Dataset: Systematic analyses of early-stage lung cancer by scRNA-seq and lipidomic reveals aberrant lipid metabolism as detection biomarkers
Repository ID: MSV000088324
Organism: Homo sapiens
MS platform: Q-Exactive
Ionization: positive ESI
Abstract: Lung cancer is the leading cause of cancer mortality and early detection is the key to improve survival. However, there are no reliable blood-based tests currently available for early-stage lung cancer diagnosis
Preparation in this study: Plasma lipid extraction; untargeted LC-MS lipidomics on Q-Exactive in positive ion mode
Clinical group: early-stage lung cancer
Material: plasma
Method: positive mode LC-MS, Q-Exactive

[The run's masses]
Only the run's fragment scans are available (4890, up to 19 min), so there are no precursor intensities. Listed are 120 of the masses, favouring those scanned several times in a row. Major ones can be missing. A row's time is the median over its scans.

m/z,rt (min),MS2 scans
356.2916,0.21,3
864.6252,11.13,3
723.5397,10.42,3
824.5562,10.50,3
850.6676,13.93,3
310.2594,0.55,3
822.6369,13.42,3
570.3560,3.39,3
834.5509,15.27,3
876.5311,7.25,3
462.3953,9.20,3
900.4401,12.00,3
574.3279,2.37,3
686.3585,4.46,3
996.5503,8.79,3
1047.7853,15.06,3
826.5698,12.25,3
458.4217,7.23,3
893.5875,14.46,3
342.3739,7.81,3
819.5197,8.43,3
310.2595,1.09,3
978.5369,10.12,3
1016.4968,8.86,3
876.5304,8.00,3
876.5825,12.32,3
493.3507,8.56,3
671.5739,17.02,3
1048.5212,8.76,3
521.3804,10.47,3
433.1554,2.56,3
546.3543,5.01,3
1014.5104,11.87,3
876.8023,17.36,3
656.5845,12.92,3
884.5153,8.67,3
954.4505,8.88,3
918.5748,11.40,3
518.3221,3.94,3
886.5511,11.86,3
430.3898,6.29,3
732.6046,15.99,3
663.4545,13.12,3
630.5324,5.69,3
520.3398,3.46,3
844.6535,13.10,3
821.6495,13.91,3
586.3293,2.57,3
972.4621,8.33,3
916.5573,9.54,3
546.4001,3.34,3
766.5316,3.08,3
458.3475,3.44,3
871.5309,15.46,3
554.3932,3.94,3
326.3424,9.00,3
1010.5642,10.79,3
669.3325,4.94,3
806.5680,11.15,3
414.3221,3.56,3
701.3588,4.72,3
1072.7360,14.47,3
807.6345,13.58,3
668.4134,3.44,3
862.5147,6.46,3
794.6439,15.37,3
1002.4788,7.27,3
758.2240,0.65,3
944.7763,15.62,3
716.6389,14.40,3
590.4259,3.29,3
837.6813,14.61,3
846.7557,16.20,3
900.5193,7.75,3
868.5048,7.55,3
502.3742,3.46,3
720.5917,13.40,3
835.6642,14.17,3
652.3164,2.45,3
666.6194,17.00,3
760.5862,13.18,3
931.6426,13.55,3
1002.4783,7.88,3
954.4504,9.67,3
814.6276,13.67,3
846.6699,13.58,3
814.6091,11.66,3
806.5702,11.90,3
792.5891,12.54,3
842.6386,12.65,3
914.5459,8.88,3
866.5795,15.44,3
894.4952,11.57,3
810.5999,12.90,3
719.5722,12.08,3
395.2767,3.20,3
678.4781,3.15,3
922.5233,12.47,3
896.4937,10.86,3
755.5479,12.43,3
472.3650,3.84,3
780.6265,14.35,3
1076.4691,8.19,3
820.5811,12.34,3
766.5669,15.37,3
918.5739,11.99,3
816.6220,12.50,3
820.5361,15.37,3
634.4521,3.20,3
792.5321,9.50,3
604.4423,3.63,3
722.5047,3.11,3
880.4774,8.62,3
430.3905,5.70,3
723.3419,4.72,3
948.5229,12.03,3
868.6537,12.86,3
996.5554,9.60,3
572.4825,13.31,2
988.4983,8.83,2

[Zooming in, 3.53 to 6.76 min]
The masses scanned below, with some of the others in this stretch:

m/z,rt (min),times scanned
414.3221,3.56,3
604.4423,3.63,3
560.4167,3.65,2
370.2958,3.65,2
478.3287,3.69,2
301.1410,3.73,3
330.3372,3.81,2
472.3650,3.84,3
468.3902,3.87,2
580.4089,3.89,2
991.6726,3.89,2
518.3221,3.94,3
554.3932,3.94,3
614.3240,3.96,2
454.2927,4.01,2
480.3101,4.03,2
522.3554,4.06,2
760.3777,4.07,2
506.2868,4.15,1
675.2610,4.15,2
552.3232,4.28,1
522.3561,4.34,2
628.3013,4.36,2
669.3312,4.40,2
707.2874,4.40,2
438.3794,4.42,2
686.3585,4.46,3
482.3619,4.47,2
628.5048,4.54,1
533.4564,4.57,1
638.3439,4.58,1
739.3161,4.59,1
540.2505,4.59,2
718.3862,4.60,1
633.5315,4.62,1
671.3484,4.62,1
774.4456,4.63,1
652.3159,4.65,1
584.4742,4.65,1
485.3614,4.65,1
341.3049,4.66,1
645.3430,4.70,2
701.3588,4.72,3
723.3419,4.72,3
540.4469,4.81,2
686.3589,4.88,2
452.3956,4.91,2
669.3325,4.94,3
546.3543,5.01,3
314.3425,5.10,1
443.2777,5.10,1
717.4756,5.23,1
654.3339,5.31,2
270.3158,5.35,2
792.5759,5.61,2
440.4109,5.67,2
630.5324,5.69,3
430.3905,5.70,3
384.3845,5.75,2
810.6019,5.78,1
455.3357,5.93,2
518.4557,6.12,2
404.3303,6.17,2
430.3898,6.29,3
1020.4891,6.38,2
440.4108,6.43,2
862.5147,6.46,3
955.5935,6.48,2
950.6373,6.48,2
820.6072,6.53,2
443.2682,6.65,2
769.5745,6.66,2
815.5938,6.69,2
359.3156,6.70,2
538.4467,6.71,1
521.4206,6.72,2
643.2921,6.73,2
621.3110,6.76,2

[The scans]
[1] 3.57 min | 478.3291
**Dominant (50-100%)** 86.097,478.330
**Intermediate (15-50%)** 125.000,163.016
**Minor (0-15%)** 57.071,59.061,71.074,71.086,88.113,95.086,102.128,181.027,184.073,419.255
Likely the lipid LPC 16:0 (C24H50NO7P, [M+H-H2O]+). (p = 0.80).
Peak assignments: 478.330 = precursor; 419.255 = C21H40O6P+ loss of C3H9N; 184.073 = C5H15NO4P+; 181.027 = C5H10O5P+; 163.016 = C5H8O4P+; 125.000 = C2H6O4P+; 102.128 = C6H16N+; 95.086 = C7H11+; 88.113 = C5H14N+; 86.097 = C5H12N+; 71.086 = C5H11+; 57.071 = C4H9+

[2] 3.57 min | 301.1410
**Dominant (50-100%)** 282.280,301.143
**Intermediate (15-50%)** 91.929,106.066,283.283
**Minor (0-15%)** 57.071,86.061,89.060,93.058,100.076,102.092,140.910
Composition C18H21O4+; not identified further. May be an in-source fragment.

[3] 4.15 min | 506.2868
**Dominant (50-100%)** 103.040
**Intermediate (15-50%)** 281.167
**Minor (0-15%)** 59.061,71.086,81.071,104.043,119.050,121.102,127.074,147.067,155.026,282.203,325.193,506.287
Likely formula C25H41ClO7 ([M+NH4]+, ion C25H45ClNO7+). (p = 0.89). Class: Benzene and substituted derivatives.
Peak assignments: 506.287 = precursor; 281.167 = C17H26ClO+; 119.050 = C8H7O+; 103.040 = C4H7O3+
Structure candidates for C25H41ClO7 [M+NH4]+, most likely first: CCCCCCCCCc1ccc(OCCOCCOCCOCCOCC(=O)O)c(Cl)c1 (in silico) (13%); none of these (87%)

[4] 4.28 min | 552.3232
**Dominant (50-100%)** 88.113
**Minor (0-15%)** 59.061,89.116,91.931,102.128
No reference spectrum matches. No formula scored well. Small ions: 88.113 C5H14N+, 59.061 C2H7N2+.

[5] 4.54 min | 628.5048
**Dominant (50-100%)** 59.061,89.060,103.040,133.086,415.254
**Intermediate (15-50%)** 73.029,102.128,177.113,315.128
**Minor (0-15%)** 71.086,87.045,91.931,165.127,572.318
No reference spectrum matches. No formula scored well. Small ions: 103.040 C4H7O3+, 102.128 C6H16N+, 89.060 C4H9O2+, 87.045 C4H7O2+, 73.029 C3H5O2+, 71.086 C5H11+, 59.061 C2H7N2+.

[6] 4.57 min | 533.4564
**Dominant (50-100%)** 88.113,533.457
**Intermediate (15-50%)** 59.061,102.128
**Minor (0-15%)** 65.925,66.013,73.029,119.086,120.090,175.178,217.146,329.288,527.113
Composition C32H62NaO4+; not identified further. This ion alone may not settle the call. Some main peaks are unassigned, so the spectrum may be mixed.

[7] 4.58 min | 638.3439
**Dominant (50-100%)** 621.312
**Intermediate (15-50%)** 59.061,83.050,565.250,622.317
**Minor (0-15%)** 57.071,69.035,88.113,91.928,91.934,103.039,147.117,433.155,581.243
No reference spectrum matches. No formula scored well. Small ions: 103.039 C4H7O3+, 88.113 C5H14N+, 59.061 C2H7N2+.

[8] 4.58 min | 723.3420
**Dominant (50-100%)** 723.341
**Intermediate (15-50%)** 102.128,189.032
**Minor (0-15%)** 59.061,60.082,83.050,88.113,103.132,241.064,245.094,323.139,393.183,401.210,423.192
Likely formula C35H58O10P2 ([M+Na]+, ion C35H58NaO10P2+). This ion alone may not settle the call. (p = 0.70).
Peak assignments: 723.341 = precursor; 83.050 = C5H7O+

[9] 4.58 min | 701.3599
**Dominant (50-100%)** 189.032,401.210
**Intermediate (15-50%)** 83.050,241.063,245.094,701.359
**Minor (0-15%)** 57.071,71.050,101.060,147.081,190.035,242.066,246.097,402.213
Elutes with scan 8, and the two masses fit one molecule, C35H58O10P2, as [M+Na]+ there and [M+H]+ here. So this ion is probably C35H59O10P2+.
Peak assignments: 701.359 = precursor; 401.210 = C20H34O6P+; 245.094 = C11H18O4P+; 241.063 = C11H14O4P+; 189.032 = C7H10O4P+; 101.060 = C5H9O2+; 83.050 = C5H7O+; 71.050 = C4H7O+; 57.071 = C4H9+
Structure candidates for C35H58O10P2 [M+H]+, most likely first: COP(=O)(OCC(CO)(CO)COP(=O)(OC)Oc1ccc(C(C)(C)C)cc1C(C)(C)C)Oc1ccc(C(C)(C)C)cc1C(C)(C)C (in silico) (14%); none of these (86%)

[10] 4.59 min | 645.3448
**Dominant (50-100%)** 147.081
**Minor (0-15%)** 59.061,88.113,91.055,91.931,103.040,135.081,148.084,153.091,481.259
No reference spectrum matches. No formula scored well. Small ions: 91.055 C7H7+, 59.061 C2H7N2+.

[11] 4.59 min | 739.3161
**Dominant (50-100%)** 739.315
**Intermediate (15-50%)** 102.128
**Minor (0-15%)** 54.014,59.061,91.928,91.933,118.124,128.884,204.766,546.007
Tentative composition C35H58KO10P2+. This ion alone may not settle the call.

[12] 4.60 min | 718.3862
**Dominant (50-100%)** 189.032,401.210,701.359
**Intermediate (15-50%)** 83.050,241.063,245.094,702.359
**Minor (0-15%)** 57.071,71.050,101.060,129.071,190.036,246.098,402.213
Likely formula C35H58O10P2 ([M+NH4]+, ion C35H62NO10P2+). (p = 0.75).
Peak assignments: 702.359 = C34H58NO10P2+ loss of CH4; 701.359 = C35H59O10P2+ loss of NH3; 401.210 = C20H34O6P+; 245.094 = C11H18O4P+; 241.063 = C11H14O4P+; 189.032 = C7H10O4P+; 101.060 = C5H9O2+; 83.050 = C5H7O+; 71.050 = C4H7O+; 57.071 = C4H9+
Structure candidates for C35H58O10P2 [M+NH4]+, most likely first: COP(=O)(OCC(CO)(CO)COP(=O)(OC)Oc1ccc(C(C)(C)C)cc1C(C)(C)C)Oc1ccc(C(C)(C)C)cc1C(C)(C)C (in silico) (13%); none of these (87%)

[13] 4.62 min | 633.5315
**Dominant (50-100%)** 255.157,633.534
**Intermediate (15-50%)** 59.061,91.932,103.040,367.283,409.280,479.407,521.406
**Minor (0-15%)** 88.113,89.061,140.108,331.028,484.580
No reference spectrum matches. No formula scored well. Small ions: 103.040 C4H7O3+, 89.061 C4H9O2+, 88.113 C5H14N+, 59.061 C2H7N2+.

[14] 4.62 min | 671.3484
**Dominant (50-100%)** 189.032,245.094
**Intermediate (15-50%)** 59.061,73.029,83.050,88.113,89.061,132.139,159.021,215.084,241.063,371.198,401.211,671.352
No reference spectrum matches. Tentative formulas, best first: C41H48N2NaO5+ 0.15. Small ions: 132.139 C7H18NO+, 89.061 C4H9O2+, 88.113 C5H14N+, 73.029 C3H5O2+, 59.061 C2H7N2+.

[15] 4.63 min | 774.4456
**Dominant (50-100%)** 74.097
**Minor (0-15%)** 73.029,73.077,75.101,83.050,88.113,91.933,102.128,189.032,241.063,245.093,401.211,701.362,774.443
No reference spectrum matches. No formula scored well. Small ions: 102.128 C6H16N+, 74.097 C4H12N+, 73.077 C3H9N2+.

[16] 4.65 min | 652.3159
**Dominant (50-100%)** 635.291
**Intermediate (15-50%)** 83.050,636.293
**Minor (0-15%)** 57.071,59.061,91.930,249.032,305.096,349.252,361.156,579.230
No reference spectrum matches. Tentative formulas, best first: C42H42N3O4+ 0.17. Losses from the precursor: NH3 to 635.291. Small ions: 57.071 C4H9+.

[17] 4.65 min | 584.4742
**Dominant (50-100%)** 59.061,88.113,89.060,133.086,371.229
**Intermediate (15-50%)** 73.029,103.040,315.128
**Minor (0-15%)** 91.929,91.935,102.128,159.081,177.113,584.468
Composition C30H66NO9+; not identified further. (p = 0.92). Class: Organooxygen compounds. A better scan would help confirm this.
Peak assignments: 371.229 = C16H35O9+; 177.113 = C8H17O4+; 159.081 = C11H11O+; 133.086 = C6H13O3+; 103.040 = C4H7O3+; 89.060 = C4H9O2+; 73.029 = C3H5O2+

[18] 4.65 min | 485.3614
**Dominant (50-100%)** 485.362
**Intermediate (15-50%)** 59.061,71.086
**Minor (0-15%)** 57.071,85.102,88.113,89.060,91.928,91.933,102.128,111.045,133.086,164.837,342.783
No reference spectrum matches. No formula scored well. Small ions: 102.128 C6H16N+, 89.060 C4H9O2+, 88.113 C5H14N+, 85.102 C6H13+, 71.086 C5H11+, 59.061 C2H7N2+, 57.071 C4H9+.

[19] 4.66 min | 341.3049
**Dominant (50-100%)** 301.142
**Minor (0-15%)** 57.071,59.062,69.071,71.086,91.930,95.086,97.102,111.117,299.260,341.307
Composition C21H41O3+; not identified further. Some main peaks are unassigned, so the spectrum may be mixed.

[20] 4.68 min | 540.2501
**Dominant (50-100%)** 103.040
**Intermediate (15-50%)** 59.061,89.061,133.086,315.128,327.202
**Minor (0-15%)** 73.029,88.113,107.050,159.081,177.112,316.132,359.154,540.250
Tentative composition C25H44Cl2NO7+. (p = 0.59).
Peak assignments: 540.250 = precursor; 359.154 = C19H29Cl2O2+; 315.128 = C17H25Cl2O+; 159.081 = C11H11O+; 107.050 = C7H7O+; 103.040 = C4H7O3+; 73.029 = C3H5O2+
Structure candidates for C25H40Cl2O7 [M+NH4]+, most likely first: CCCCCCCCCc1cc(Cl)c(OCCOCCOCCOCCOCC(=O)O)c(Cl)c1 (in silico) (6%); CCCCCCCCCc1ccc(OCCOCCOCCOCCOCC(=O)O)c(Cl)c1Cl (in silico) (5%); none of these (89%)

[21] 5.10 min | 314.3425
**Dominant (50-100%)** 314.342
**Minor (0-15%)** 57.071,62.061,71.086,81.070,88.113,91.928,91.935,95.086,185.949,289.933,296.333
Likely formula C20H43NO ([M+H]+, ion C20H44NO+). (p = 0.92).
Peak assignments: 314.342 = precursor; 296.333 = C20H42N+ loss of H2O; 95.086 = C7H11+; 88.113 = C5H14N+; 81.070 = C6H9+; 71.086 = C5H11+; 62.061 = C2H8NO+; 57.071 = C4H9+

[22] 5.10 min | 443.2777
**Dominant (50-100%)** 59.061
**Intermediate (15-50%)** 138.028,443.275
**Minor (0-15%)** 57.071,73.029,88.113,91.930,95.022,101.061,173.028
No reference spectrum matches. No formula scored well. Small ions: 88.113 C5H14N+, 59.061 C2H7N2+.

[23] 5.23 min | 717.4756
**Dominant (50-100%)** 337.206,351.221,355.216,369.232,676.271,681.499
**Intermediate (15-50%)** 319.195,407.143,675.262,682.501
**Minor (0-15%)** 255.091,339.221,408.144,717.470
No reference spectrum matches. No formula scored well. Losses from the precursor: HCl to 681.499.

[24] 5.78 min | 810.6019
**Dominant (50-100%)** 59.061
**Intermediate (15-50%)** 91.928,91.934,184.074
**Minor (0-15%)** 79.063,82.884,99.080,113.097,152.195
Composition C46H85NO8P+; not identified further. Some main peaks are unassigned, so the spectrum may be mixed.

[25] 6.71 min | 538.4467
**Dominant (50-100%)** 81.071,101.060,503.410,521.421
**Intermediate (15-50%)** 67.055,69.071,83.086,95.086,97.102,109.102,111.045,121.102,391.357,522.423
Tentative composition C32H60NO5+. A better scan would help confirm this. (p = 0.74).
Peak assignments: 521.421 = C32H57O5+ loss of NH3; 503.410 = C32H55O4+ loss of H2O + NH3; 391.357 = C26H47O2+; 121.102 = C9H13+; 111.045 = C6H7O2+; 109.102 = C8H13+; 101.060 = C5H9O2+; 97.102 = C7H13+; 95.086 = C7H11+; 83.086 = C6H11+; 81.071 = C6H9+; 69.071 = C5H9+; 67.055 = C5H7+

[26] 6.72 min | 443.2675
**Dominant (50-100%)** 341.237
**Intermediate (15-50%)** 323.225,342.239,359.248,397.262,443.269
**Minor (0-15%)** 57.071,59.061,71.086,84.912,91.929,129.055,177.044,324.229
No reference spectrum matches. Tentative formulas, best first: C21H39N4O4S+ 0.09. Losses from the precursor: CH2O2 to 397.262. Small ions: 71.086 C5H11+, 59.061 C2H7N2+.

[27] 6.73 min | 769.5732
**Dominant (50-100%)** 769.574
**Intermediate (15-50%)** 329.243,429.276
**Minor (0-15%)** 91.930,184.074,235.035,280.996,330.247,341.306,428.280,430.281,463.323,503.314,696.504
Tentative composition C42H83NaO8P+. This ion alone may not settle the call. (p = 0.68).
Peak assignments: 769.574 = precursor; 463.323 = C24H48O6P+; 341.306 = C21H41O3+; 235.035 = C6H13NaO6P+

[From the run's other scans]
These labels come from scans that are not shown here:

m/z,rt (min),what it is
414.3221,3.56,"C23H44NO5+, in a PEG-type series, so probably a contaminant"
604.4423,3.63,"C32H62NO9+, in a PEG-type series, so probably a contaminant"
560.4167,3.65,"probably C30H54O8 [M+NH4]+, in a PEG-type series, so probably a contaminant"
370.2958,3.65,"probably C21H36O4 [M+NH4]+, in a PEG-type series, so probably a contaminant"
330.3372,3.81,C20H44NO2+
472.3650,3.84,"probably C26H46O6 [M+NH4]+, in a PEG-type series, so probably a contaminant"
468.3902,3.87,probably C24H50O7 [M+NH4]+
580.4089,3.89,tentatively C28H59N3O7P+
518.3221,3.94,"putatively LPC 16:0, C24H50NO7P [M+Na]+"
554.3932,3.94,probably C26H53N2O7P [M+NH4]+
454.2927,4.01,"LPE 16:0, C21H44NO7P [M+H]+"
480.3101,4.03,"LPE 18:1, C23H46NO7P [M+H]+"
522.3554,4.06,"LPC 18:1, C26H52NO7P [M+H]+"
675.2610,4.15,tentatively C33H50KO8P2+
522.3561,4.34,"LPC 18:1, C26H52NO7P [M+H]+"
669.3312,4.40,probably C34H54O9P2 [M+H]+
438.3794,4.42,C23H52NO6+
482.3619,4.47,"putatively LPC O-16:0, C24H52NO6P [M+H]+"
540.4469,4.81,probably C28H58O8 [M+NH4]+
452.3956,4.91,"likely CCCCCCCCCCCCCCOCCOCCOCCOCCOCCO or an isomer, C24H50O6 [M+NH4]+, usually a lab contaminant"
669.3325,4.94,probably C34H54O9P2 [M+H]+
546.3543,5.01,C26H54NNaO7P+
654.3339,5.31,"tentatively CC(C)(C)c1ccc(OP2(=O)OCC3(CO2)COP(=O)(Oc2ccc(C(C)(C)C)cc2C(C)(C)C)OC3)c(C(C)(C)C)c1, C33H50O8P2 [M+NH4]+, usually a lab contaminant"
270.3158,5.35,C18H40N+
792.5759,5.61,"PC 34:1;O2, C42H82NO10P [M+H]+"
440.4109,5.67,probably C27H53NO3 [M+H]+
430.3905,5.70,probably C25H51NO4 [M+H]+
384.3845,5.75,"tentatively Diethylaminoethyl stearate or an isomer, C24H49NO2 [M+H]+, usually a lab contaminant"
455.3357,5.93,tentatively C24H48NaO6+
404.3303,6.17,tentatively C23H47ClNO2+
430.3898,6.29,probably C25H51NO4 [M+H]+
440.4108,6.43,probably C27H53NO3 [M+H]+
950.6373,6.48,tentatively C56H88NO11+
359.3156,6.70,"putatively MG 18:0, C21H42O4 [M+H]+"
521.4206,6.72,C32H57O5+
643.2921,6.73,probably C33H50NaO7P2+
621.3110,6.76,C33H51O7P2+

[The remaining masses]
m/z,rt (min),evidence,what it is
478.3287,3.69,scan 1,"likely LPC 16:0, C24H50NO7P [M+H-H2O]+"
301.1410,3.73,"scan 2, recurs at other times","probably C18H21O4+ (perhaps background, or a peak's tail)"
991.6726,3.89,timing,probably [2M+H]+ of the molecule that gives 518.3221 (putatively LPC 16:0)
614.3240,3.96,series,"likely an ethoxylated polymer, in a series 44.026 Da apart in neutral mass"
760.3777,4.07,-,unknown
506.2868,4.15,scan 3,probably C25H41ClO7 [M+NH4]+
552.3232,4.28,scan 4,unknown
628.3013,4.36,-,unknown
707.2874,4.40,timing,probably [M+K]+ of the molecule that gives 669.3312 (C34H54O9P2)
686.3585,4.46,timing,probably [M+NH4]+ of the molecule that gives 669.3312 (C34H54O9P2)
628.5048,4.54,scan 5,unknown
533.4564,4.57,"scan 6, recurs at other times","probably C32H62NaO4+ (the spectrum may be mixed) (perhaps background, or a peak's tail)"
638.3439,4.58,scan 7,unknown
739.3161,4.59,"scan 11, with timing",probably [M+K]+ of the molecule that gives 718.3862 (C35H58O10P2)
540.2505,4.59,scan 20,tentatively C25H44Cl2NO7+
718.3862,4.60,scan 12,probably C35H58O10P2 [M+NH4]+
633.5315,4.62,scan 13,unknown
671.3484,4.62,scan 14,unknown
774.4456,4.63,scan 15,unknown
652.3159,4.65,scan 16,unknown
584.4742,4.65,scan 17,probably C30H66NO9+
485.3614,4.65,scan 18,unknown
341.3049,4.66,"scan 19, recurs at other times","probably C21H41O3+ (the spectrum may be mixed) (perhaps background, or a peak's tail)"
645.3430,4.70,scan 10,unknown
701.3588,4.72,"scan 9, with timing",probably [M+H]+ of the molecule that gives 723.3419 (C35H58O10P2)
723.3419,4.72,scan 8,probably C35H58O10P2 [M+Na]+
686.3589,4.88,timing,probably [M+NH4]+ of the molecule that gives 669.3325 (C34H54O9P2)
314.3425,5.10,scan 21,probably C20H43NO [M+H]+
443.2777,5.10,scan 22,unknown
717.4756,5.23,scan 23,unknown
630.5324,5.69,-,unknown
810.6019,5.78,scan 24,probably C46H85NO8P+ (the spectrum may be mixed)
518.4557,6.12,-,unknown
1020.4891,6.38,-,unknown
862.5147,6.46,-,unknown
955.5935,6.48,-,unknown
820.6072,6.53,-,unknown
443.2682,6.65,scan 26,unknown
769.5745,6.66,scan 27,tentatively C42H83NaO8P+
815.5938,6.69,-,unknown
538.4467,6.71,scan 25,tentatively C32H60NO5+

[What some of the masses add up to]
- At 3.94 min, 2 masses probably come from one molecule, putatively LPC 16:0 (C24H50NO7P): 518.3221 [M+Na]+ and 991.6726 [2M+H]+.
- At 4.40 min, 3 masses probably come from one molecule, C34H54O9P2: 669.3312 [M+H]+, 686.3585 [M+NH4]+ and 707.2874 [M+K]+.
- At 4.60 min, 2 masses probably come from one molecule, C35H58O10P2: 718.3862 [M+NH4]+ and 739.3161 [M+K]+.
- At 4.72 min, 2 masses probably come from one molecule, C35H58O10P2: 723.3419 [M+Na]+ and 701.3588 [M+H]+.
- At 4.94 min, 2 masses probably come from one molecule, C34H54O9P2: 669.3325 [M+H]+ and 686.3589 [M+NH4]+.